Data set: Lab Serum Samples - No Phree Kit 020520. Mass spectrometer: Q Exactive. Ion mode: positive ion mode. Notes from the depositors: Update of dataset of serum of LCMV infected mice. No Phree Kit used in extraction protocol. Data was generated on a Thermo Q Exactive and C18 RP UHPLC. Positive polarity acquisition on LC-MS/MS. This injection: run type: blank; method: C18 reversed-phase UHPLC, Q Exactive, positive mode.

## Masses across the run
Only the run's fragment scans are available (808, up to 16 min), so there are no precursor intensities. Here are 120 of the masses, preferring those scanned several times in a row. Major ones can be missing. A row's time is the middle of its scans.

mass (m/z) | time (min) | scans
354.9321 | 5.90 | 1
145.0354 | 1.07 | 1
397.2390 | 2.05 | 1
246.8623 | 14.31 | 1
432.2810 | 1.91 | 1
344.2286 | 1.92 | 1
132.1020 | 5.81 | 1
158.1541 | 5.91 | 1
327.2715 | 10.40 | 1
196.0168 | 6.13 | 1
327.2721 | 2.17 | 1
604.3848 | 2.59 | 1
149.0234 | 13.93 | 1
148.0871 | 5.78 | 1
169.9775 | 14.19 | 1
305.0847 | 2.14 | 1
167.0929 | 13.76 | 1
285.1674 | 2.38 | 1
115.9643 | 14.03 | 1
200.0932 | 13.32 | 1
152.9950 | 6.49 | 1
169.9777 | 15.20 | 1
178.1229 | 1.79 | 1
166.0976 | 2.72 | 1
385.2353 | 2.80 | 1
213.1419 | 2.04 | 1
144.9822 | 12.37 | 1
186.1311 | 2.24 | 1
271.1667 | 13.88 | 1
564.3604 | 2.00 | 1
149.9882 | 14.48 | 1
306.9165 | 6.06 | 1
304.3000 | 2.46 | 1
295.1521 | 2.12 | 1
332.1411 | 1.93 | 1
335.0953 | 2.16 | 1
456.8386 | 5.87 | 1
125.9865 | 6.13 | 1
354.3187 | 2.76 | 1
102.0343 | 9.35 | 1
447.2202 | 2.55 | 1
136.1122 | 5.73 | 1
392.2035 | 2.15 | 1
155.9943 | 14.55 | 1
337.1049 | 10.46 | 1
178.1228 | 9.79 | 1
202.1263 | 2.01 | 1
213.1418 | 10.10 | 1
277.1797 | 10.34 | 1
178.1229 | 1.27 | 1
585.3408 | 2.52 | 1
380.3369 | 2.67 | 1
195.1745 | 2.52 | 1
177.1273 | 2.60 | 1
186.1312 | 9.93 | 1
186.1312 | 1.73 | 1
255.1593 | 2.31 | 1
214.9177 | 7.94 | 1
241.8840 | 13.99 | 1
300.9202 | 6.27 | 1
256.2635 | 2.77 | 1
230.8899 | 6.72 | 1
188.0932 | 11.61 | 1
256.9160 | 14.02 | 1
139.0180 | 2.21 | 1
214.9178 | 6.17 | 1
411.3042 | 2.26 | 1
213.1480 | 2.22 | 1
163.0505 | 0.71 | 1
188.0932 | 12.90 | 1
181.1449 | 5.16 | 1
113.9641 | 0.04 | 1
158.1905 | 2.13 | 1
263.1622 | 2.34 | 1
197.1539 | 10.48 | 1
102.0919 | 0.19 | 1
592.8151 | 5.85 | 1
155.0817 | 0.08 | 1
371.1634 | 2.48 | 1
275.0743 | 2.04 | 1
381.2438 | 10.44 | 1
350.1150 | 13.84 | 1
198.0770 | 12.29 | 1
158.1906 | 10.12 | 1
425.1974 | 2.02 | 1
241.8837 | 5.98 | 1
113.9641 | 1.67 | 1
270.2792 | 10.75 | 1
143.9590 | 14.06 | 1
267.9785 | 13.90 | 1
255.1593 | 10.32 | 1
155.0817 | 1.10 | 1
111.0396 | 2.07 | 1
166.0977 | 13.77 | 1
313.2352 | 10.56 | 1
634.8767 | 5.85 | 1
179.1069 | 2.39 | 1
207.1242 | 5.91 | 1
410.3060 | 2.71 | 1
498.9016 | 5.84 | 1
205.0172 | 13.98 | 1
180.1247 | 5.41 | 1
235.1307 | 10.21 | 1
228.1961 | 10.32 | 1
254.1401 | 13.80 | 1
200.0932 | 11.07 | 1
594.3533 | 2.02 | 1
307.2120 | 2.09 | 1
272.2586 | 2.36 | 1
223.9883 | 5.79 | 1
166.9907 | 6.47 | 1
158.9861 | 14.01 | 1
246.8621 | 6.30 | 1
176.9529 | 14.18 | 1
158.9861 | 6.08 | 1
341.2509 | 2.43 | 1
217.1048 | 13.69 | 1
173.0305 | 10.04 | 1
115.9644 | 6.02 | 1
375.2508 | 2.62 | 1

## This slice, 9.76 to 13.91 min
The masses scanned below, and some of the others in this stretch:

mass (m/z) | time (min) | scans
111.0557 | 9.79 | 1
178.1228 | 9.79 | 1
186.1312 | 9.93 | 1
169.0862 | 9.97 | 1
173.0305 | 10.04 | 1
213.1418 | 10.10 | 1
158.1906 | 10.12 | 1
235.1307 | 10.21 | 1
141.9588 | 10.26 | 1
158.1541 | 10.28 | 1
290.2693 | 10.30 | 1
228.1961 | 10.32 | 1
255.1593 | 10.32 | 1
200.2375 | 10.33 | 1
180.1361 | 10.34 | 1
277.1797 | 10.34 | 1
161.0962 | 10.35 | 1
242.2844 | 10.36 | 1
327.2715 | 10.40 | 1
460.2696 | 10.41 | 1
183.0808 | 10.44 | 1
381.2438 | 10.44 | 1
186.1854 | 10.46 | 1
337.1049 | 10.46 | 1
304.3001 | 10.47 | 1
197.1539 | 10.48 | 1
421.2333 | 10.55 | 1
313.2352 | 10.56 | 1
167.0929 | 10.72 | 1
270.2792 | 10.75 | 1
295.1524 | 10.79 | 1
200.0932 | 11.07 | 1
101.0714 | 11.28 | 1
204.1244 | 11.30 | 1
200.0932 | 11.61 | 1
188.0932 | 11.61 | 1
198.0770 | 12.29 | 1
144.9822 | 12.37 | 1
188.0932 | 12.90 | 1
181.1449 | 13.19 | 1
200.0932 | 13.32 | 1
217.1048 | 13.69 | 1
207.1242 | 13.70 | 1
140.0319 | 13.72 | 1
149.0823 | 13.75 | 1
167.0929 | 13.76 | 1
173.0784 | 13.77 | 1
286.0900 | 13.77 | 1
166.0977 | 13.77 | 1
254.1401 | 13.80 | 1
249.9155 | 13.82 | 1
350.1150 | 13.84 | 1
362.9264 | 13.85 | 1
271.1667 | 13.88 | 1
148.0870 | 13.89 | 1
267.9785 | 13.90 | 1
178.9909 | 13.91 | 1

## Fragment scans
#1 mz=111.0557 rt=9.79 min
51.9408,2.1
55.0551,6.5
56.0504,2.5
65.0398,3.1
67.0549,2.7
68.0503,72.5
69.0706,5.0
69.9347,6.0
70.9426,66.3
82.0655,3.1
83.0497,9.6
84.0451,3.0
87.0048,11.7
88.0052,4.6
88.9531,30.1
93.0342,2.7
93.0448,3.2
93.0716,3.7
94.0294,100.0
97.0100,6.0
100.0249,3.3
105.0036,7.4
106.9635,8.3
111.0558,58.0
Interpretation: C5H7N2O+; most likely C5H6N2O as [M+H]+. No structure assigned.
Structure candidates for C5H6N2O [M+H]+, most likely first:
  0.08 1H-Pyrrole-2-carboxamide, NC(=O)c1ccc[nH]1
  0.08 1,3-dihydro-1,3-diazepin-2-one, O=C1NC=CC=CN1
  0.03 2,4-diazabicyclo[3.2.0]hept-6-en-3-one, O=C1NC2C=CC2N1
  0.81 none of these
Peak assignments:
  m/z 55.0551 C4H7+ loss of CN2O
  m/z 68.0503 C4H6N+ loss of HNCO
  m/z 94.0294 C5H4NO+ loss of NH3
  m/z 111.0558 C5H7N2O+ (precursor)

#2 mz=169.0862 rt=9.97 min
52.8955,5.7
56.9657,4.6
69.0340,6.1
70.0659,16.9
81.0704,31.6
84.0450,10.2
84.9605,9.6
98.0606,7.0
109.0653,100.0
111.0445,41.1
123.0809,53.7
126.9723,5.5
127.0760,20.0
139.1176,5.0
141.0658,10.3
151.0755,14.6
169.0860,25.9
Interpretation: Ion C9H13O3+; neutral C9H12O3, RDBE 4; structure open.
Peak assignments:
  m/z 69.0340 C4H5O+ loss of C5H8O2
  m/z 81.0704 C6H9+ loss of C3H4O3
  m/z 109.0653 C7H9O+ loss of C2H4O2
  m/z 111.0445 C6H7O2+ loss of C3H6O
  m/z 123.0809 C8H11O+ loss of CH2O2
  m/z 127.0760 C7H11O2+ loss of C2H2O
  m/z 151.0755 C9H11O2+ loss of H2O
  m/z 169.0860 C9H13O3+ (precursor)

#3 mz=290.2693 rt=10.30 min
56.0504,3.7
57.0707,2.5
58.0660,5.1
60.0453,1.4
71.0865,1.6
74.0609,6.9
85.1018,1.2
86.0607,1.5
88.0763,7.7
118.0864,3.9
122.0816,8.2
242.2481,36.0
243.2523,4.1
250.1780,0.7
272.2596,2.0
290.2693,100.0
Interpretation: Composition C16H36NO3+; not identified further.
Peak assignments:
  m/z 56.0504 C3H6N+
  m/z 57.0707 C4H9+
  m/z 58.0660 C3H8N+
  m/z 71.0865 C5H11+
  m/z 74.0609 C3H8NO+
  m/z 86.0607 C4H8NO+
  m/z 88.0763 C4H10NO+
  m/z 118.0864 C5H12NO2+ loss of C11H24O
  m/z 122.0816 C4H12NO3+ loss of C12H24
  m/z 242.2481 C15H32NO+ loss of CH4O2
  m/z 272.2596 C16H34NO2+ loss of H2O
  m/z 290.2693 C16H36NO3+ (precursor)

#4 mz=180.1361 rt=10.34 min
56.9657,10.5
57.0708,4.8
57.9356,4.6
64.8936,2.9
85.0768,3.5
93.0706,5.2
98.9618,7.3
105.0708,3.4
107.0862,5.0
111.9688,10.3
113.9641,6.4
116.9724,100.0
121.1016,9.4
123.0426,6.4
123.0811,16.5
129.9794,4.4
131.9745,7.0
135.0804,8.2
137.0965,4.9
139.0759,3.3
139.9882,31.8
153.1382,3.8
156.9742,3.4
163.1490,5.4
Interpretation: Tentative composition C9H19NNaO+. Another ion of the same compound would help confirm this. Some main peaks are unassigned, so the spectrum may be mixed.

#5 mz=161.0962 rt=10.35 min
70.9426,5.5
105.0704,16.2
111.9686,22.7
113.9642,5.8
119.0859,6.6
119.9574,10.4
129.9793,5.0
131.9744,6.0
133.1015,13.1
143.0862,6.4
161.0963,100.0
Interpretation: Tentative composition C11H13O+. Another ion of the same compound would help confirm this.

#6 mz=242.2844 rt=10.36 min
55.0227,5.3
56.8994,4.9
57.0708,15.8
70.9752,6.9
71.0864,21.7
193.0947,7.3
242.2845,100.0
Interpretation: Composition C16H36N+; not identified further.
Peak assignments:
  m/z 57.0708 C4H9+ loss of C12H27N
  m/z 71.0864 C5H11+ loss of C11H25N
  m/z 242.2845 C16H36N+ (precursor)

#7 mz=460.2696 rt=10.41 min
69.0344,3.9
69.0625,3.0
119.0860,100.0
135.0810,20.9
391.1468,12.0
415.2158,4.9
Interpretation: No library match. Ranked ion formulas (unconfirmed): C26H38NO6+, score 0.56. Under C26H38NO6+: assigned product ions: 135.0810 C9H11O+, 119.0860 C9H11+.

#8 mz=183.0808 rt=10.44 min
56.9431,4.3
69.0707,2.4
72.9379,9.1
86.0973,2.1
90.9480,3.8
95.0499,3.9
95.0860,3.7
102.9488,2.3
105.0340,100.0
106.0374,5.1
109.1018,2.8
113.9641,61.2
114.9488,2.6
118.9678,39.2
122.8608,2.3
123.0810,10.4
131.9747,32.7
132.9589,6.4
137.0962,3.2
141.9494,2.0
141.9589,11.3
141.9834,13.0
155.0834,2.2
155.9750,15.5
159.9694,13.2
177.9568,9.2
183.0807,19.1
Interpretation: [M+H]+ of C13H10O, probably Benzophenone, O=C(c1ccccc1)c1ccccc1. Some main peaks are unassigned, so the spectrum may be mixed.

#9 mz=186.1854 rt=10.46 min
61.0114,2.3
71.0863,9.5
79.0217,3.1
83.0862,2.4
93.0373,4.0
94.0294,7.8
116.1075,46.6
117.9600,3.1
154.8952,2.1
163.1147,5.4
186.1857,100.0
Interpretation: C11H24NO+; most likely C11H23NO as [M+H]+. No structure assigned.
Structure candidates for C11H23NO [M+H]+, most likely first:
  0.14 CCC(C)CNC(=O)C(C)C(C)C (in silico)
  0.04 3-methyl-N-(2-methylbutyl)pentanamide, CCC(C)CNC(=O)CC(C)CC
  0.82 none of these
Peak assignments:
  m/z 71.0863 C5H11+ loss of C6H13NO
  m/z 83.0862 C6H11+ loss of C5H13NO
  m/z 116.1075 C6H14NO+ loss of C5H10
  m/z 186.1857 C11H24NO+ (precursor)

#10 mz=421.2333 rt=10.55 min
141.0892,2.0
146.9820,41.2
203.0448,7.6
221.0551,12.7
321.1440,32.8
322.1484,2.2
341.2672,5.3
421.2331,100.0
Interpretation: C18H39NaO7P+; most likely C18H39O7P as [M+Na]+. No structure assigned. Class: Organic phosphoric acids and derivatives.
Structure candidates for C18H39O7P [M+Na]+, most likely first:
  0.13 Tri(butoxyethyl)phosphate, CCCCOCCOP(=O)(OCCOCCCC)OCCOCCCC
  0.87 none of these
Peak assignments:
  m/z 141.0892 C6H14NaO2+
  m/z 146.9820 C2H5NaO4P+
  m/z 203.0448 C6H13NaO4P+
  m/z 221.0551 C6H15NaO5P+
  m/z 341.2672 C18H38NaO4+ loss of HPO3
  m/z 421.2331 C18H39NaO7P+ (precursor)

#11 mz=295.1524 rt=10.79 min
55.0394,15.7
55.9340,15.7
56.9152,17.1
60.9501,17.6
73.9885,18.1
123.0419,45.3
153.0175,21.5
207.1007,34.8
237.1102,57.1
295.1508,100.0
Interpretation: C14H24NaO5+; most likely C14H24O5 as [M+Na]+. No structure assigned. This scan alone may not settle the call.
Peak assignments:
  m/z 123.0419 C5H8NaO2+ loss of C9H16O3
  m/z 153.0175 C5H6NaO4+ loss of C9H18O
  m/z 207.1007 C10H16NaO3+ loss of C4H8O2
  m/z 237.1102 C11H18NaO4+ loss of C3H6O
  m/z 295.1508 C14H24NaO5+ (precursor)

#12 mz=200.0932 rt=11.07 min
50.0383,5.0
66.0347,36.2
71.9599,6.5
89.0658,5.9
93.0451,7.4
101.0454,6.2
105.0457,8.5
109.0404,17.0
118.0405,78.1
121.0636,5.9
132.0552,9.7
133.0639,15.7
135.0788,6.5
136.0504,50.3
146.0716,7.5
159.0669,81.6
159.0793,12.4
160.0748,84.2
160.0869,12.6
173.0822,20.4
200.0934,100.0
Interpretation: Composition C10H10N5+; not identified further.
Peak assignments:
  m/z 66.0347 C4H4N+ loss of C6H6N4
  m/z 93.0451 C5H5N2+ loss of C5H5N3
  m/z 105.0457 C6H5N2+ loss of C4H5N3
  m/z 118.0405 C6H4N3+ loss of C4H6N2
  m/z 133.0639 C7H7N3+•
  m/z 146.0716 C8H8N3+ loss of C2H2N2
  m/z 159.0669 C8H7N4+ loss of C2H3N
  m/z 159.0793 C9H9N3+•
  m/z 160.0748 C8H8N4+•
  m/z 160.0869 C9H10N3+ loss of CN2
  m/z 173.0822 C9H9N4+ loss of HCN
  m/z 200.0934 C10H10N5+ (precursor)

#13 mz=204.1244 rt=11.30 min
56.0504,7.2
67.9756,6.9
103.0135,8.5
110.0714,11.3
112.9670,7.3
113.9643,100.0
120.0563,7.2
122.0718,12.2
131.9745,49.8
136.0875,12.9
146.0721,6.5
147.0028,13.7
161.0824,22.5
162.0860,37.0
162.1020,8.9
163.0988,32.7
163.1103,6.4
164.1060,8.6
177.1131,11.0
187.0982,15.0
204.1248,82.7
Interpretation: Composition C10H14N5+; not identified further. Another ion of the same compound would help confirm this.

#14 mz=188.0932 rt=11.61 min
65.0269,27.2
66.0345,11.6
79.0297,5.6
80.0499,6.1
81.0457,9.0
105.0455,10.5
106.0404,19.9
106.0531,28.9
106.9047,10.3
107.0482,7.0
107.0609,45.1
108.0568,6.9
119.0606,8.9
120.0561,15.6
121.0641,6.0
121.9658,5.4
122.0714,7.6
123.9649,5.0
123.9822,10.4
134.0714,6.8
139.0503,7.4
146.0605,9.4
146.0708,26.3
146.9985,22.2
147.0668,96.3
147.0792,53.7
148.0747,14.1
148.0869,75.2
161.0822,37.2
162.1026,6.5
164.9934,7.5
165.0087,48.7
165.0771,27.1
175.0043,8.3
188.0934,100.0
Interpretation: Composition C9H10N5+; not identified further.
Peak assignments:
  m/z 65.0269 C4H3N+•
  m/z 66.0345 C4H4N+ loss of C5H6N4
  m/z 79.0297 C4H3N2+ loss of C5H7N3
  m/z 80.0499 C5H6N+ loss of C4H4N4
  m/z 81.0457 C4H5N2+ loss of C5H5N3
  m/z 105.0455 C6H5N2+ loss of C3H5N3
  m/z 106.0404 C5H4N3+ loss of C4H6N2
  m/z 106.0531 C6H6N2+•
  m/z 107.0609 C6H7N2+ loss of C3H3N3
  m/z 108.0568 C5H6N3+ loss of C4H4N2
  m/z 119.0606 C7H7N2+ loss of C2H3N3
  m/z 120.0561 C6H6N3+ loss of C3H4N2
  m/z 122.0714 C6H8N3+ loss of C3H2N2
  m/z 134.0714 C7H8N3+ loss of C2H2N2
  m/z 147.0668 C7H7N4+ loss of C2H3N
  m/z 147.0792 C8H9N3+•
  m/z 148.0747 C7H8N4+•
  m/z 148.0869 C8H10N3+ loss of CN2
  m/z 161.0822 C8H9N4+ loss of HCN
  m/z 188.0934 C9H10N5+ (precursor)

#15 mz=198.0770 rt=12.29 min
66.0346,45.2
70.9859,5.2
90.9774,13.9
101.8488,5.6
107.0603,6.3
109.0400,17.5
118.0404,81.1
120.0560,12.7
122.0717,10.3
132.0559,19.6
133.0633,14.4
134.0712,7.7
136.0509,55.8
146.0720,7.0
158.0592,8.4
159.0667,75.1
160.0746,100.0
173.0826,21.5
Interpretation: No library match. Ranked ion formulas (unconfirmed): C10H8N5+, score 0.18. Losses from the precursor: C5H8O4 to 66.0346. Low-mass fragments fit 146.0720 C8H8N3+, 132.0559 C7H6N3+, 122.0717 C6H8N3+, 120.0560 C6H6N3+, 118.0404 C6H4N3+, 66.0346 C4H4N+.

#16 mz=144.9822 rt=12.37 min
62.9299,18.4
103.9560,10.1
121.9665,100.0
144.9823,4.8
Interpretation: Reads as inorganic or metal-containing ion.

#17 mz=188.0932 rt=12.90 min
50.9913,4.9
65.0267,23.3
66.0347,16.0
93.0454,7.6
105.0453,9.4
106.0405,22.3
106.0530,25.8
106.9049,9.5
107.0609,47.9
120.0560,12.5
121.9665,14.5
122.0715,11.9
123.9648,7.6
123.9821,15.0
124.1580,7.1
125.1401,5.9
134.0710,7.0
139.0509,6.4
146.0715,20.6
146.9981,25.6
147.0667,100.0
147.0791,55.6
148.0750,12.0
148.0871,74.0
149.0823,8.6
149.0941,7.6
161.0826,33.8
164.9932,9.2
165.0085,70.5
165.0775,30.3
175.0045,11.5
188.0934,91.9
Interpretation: Composition C9H10N5+; not identified further.
Peak assignments:
  m/z 65.0267 C4H3N+•
  m/z 66.0347 C4H4N+ loss of C5H6N4
  m/z 93.0454 C5H5N2+ loss of C4H5N3
  m/z 105.0453 C6H5N2+ loss of C3H5N3
  m/z 106.0405 C5H4N3+ loss of C4H6N2
  m/z 106.0530 C6H6N2+•
  m/z 107.0609 C6H7N2+ loss of C3H3N3
  m/z 120.0560 C6H6N3+ loss of C3H4N2
  m/z 122.0715 C6H8N3+ loss of C3H2N2
  m/z 134.0710 C7H8N3+ loss of C2H2N2
  m/z 146.0715 C8H8N3+ loss of CH2N2
  m/z 147.0667 C7H7N4+ loss of C2H3N
  m/z 147.0791 C8H9N3+•
  m/z 148.0750 C7H8N4+•
  m/z 148.0871 C8H10N3+ loss of CN2
  m/z 161.0826 C8H9N4+ loss of HCN
  m/z 188.0934 C9H10N5+ (precursor)

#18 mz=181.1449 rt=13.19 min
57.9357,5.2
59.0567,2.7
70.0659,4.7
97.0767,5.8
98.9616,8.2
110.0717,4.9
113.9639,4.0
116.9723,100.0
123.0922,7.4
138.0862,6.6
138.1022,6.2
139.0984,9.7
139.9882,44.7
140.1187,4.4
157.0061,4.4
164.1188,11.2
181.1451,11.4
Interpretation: Tentative composition C9H17N4+. This spectrum alone may not be enough to confirm it. Some main peaks are unassigned, so the spectrum may be mixed.

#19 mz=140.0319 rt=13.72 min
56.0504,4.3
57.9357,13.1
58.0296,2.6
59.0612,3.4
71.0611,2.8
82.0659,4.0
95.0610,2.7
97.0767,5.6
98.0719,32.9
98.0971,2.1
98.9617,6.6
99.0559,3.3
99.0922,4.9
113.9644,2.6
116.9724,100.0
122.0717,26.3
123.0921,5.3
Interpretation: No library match. No formula scored well.

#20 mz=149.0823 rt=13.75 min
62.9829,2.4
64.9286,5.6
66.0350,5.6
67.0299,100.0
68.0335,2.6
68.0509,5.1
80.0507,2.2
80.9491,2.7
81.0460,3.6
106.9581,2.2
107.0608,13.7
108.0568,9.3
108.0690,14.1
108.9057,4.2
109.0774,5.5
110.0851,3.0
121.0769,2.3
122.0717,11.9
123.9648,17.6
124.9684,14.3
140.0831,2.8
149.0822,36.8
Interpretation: C7H9N4+; most likely C7H8N4 as [M+H]+. No structure assigned. This scan alone may not settle the call.
Structure candidates for C7H8N4 [M+H]+, most likely first:
  0.16 (4,6-Dimethylpyrimidin-2-yl)cyanamide, Cc1cc(C)nc(NC#N)n1
  0.09 (2,6-dimethylpyrimidin-4-yl)cyanamide, Cc1cc(NC#N)nc(C)n1
  0.05 5,7-dimethyl-[1,2,4]triazolo[1,5-a]pyrimidine, Cc1cc(C)n2ncnc2n1
  0.70 none of these
Peak assignments:
  m/z 66.0350 C4H4N+ loss of C3H5N3
  m/z 67.0299 C3H3N2+ loss of C4H6N2
  m/z 107.0608 C6H7N2+ loss of CH2N2
  m/z 108.0568 C5H6N3+ loss of C2H3N
  m/z 108.0690 C6H8N2+•
  m/z 109.0774 C6H9N2+ loss of CN2
  m/z 122.0717 C6H8N3+ loss of HCN
  m/z 149.0822 C7H9N4+ (precursor)

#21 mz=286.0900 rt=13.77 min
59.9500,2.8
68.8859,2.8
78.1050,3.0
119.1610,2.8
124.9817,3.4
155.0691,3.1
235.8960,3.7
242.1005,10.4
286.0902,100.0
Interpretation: Tentative composition C10H17NNaO7+. Another ion of the same compound would help confirm this.

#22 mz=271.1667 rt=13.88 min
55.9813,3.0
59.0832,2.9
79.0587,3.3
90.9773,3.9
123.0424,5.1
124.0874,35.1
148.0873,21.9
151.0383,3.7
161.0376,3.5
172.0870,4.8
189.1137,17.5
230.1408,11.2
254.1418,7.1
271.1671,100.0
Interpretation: Tentative composition C14H19N6+.
Peak assignments:
  m/z 124.0874 C6H10N3+ loss of C8H9N3
  m/z 148.0873 C8H10N3+ loss of C6H9N3
  m/z 172.0870 C10H10N3+ loss of C4H9N3
  m/z 189.1137 C10H13N4+ loss of C4H6N2
  m/z 230.1408 C12H16N5+ loss of C2H3N
  m/z 254.1418 C14H16N5+ loss of NH3
  m/z 271.1671 C14H19N6+ (precursor)

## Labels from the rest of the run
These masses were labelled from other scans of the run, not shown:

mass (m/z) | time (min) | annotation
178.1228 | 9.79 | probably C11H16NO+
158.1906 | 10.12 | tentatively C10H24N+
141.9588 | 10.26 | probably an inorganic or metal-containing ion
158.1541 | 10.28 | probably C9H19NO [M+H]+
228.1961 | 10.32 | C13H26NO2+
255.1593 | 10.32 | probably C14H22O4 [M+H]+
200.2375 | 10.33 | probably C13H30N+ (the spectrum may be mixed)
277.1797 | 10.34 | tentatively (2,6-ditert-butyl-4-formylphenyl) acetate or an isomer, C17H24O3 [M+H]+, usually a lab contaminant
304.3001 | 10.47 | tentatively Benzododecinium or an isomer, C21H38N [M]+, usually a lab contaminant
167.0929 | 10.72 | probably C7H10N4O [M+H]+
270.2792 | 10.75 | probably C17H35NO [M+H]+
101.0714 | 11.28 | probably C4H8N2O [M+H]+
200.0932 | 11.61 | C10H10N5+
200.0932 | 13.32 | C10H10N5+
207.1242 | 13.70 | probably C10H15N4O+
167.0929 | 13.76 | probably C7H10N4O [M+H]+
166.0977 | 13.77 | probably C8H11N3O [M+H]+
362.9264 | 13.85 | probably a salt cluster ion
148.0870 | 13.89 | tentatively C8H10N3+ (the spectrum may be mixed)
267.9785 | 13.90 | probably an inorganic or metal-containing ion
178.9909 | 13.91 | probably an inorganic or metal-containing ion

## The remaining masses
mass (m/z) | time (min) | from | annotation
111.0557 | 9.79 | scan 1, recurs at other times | probably C5H6N2O [M+H]+ (perhaps background, or a peak's tail)
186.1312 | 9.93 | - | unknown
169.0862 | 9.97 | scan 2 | C9H13O3+
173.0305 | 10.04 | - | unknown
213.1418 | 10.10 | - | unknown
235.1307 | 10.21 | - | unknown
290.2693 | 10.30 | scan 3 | C16H36NO3+
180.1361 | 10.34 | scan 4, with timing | probably [M+Na]+ of the molecule that gives 158.1541 (C9H19NO)
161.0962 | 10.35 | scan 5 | tentatively C11H13O+
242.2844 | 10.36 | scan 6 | C16H36N+
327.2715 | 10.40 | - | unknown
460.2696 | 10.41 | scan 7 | unknown
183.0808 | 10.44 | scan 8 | likely Benzophenone, C13H10O [M+H]+ (the spectrum may be mixed), usually a lab contaminant
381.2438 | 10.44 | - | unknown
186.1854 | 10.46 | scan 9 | probably C11H23NO [M+H]+
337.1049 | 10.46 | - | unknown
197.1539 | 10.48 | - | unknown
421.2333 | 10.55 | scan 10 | probably C18H39O7P [M+Na]+
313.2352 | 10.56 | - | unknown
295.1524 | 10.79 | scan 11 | probably C14H24O5 [M+Na]+
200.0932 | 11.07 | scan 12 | C10H10N5+
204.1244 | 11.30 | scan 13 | probably C10H14N5+
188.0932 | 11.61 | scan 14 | C9H10N5+
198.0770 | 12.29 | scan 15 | unknown
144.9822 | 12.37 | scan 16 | probably an inorganic or metal-containing ion
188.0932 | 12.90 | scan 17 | C9H10N5+
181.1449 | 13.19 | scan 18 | tentatively C9H17N4+ (the spectrum may be mixed)
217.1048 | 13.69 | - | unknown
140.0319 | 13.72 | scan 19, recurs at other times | unknown (perhaps background, or a peak's tail)
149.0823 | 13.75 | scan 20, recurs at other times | probably C7H8N4 [M+H]+ (perhaps background, or a peak's tail)
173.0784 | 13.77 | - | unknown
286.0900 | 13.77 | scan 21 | tentatively C10H17NNaO7+
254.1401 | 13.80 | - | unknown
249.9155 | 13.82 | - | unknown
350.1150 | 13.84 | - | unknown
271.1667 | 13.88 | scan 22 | tentatively C14H19N6+

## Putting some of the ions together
- At 10.28 min, 2 masses probably come from one molecule, C9H19NO: 158.1541 [M+H]+ and 180.1361 [M+Na]+.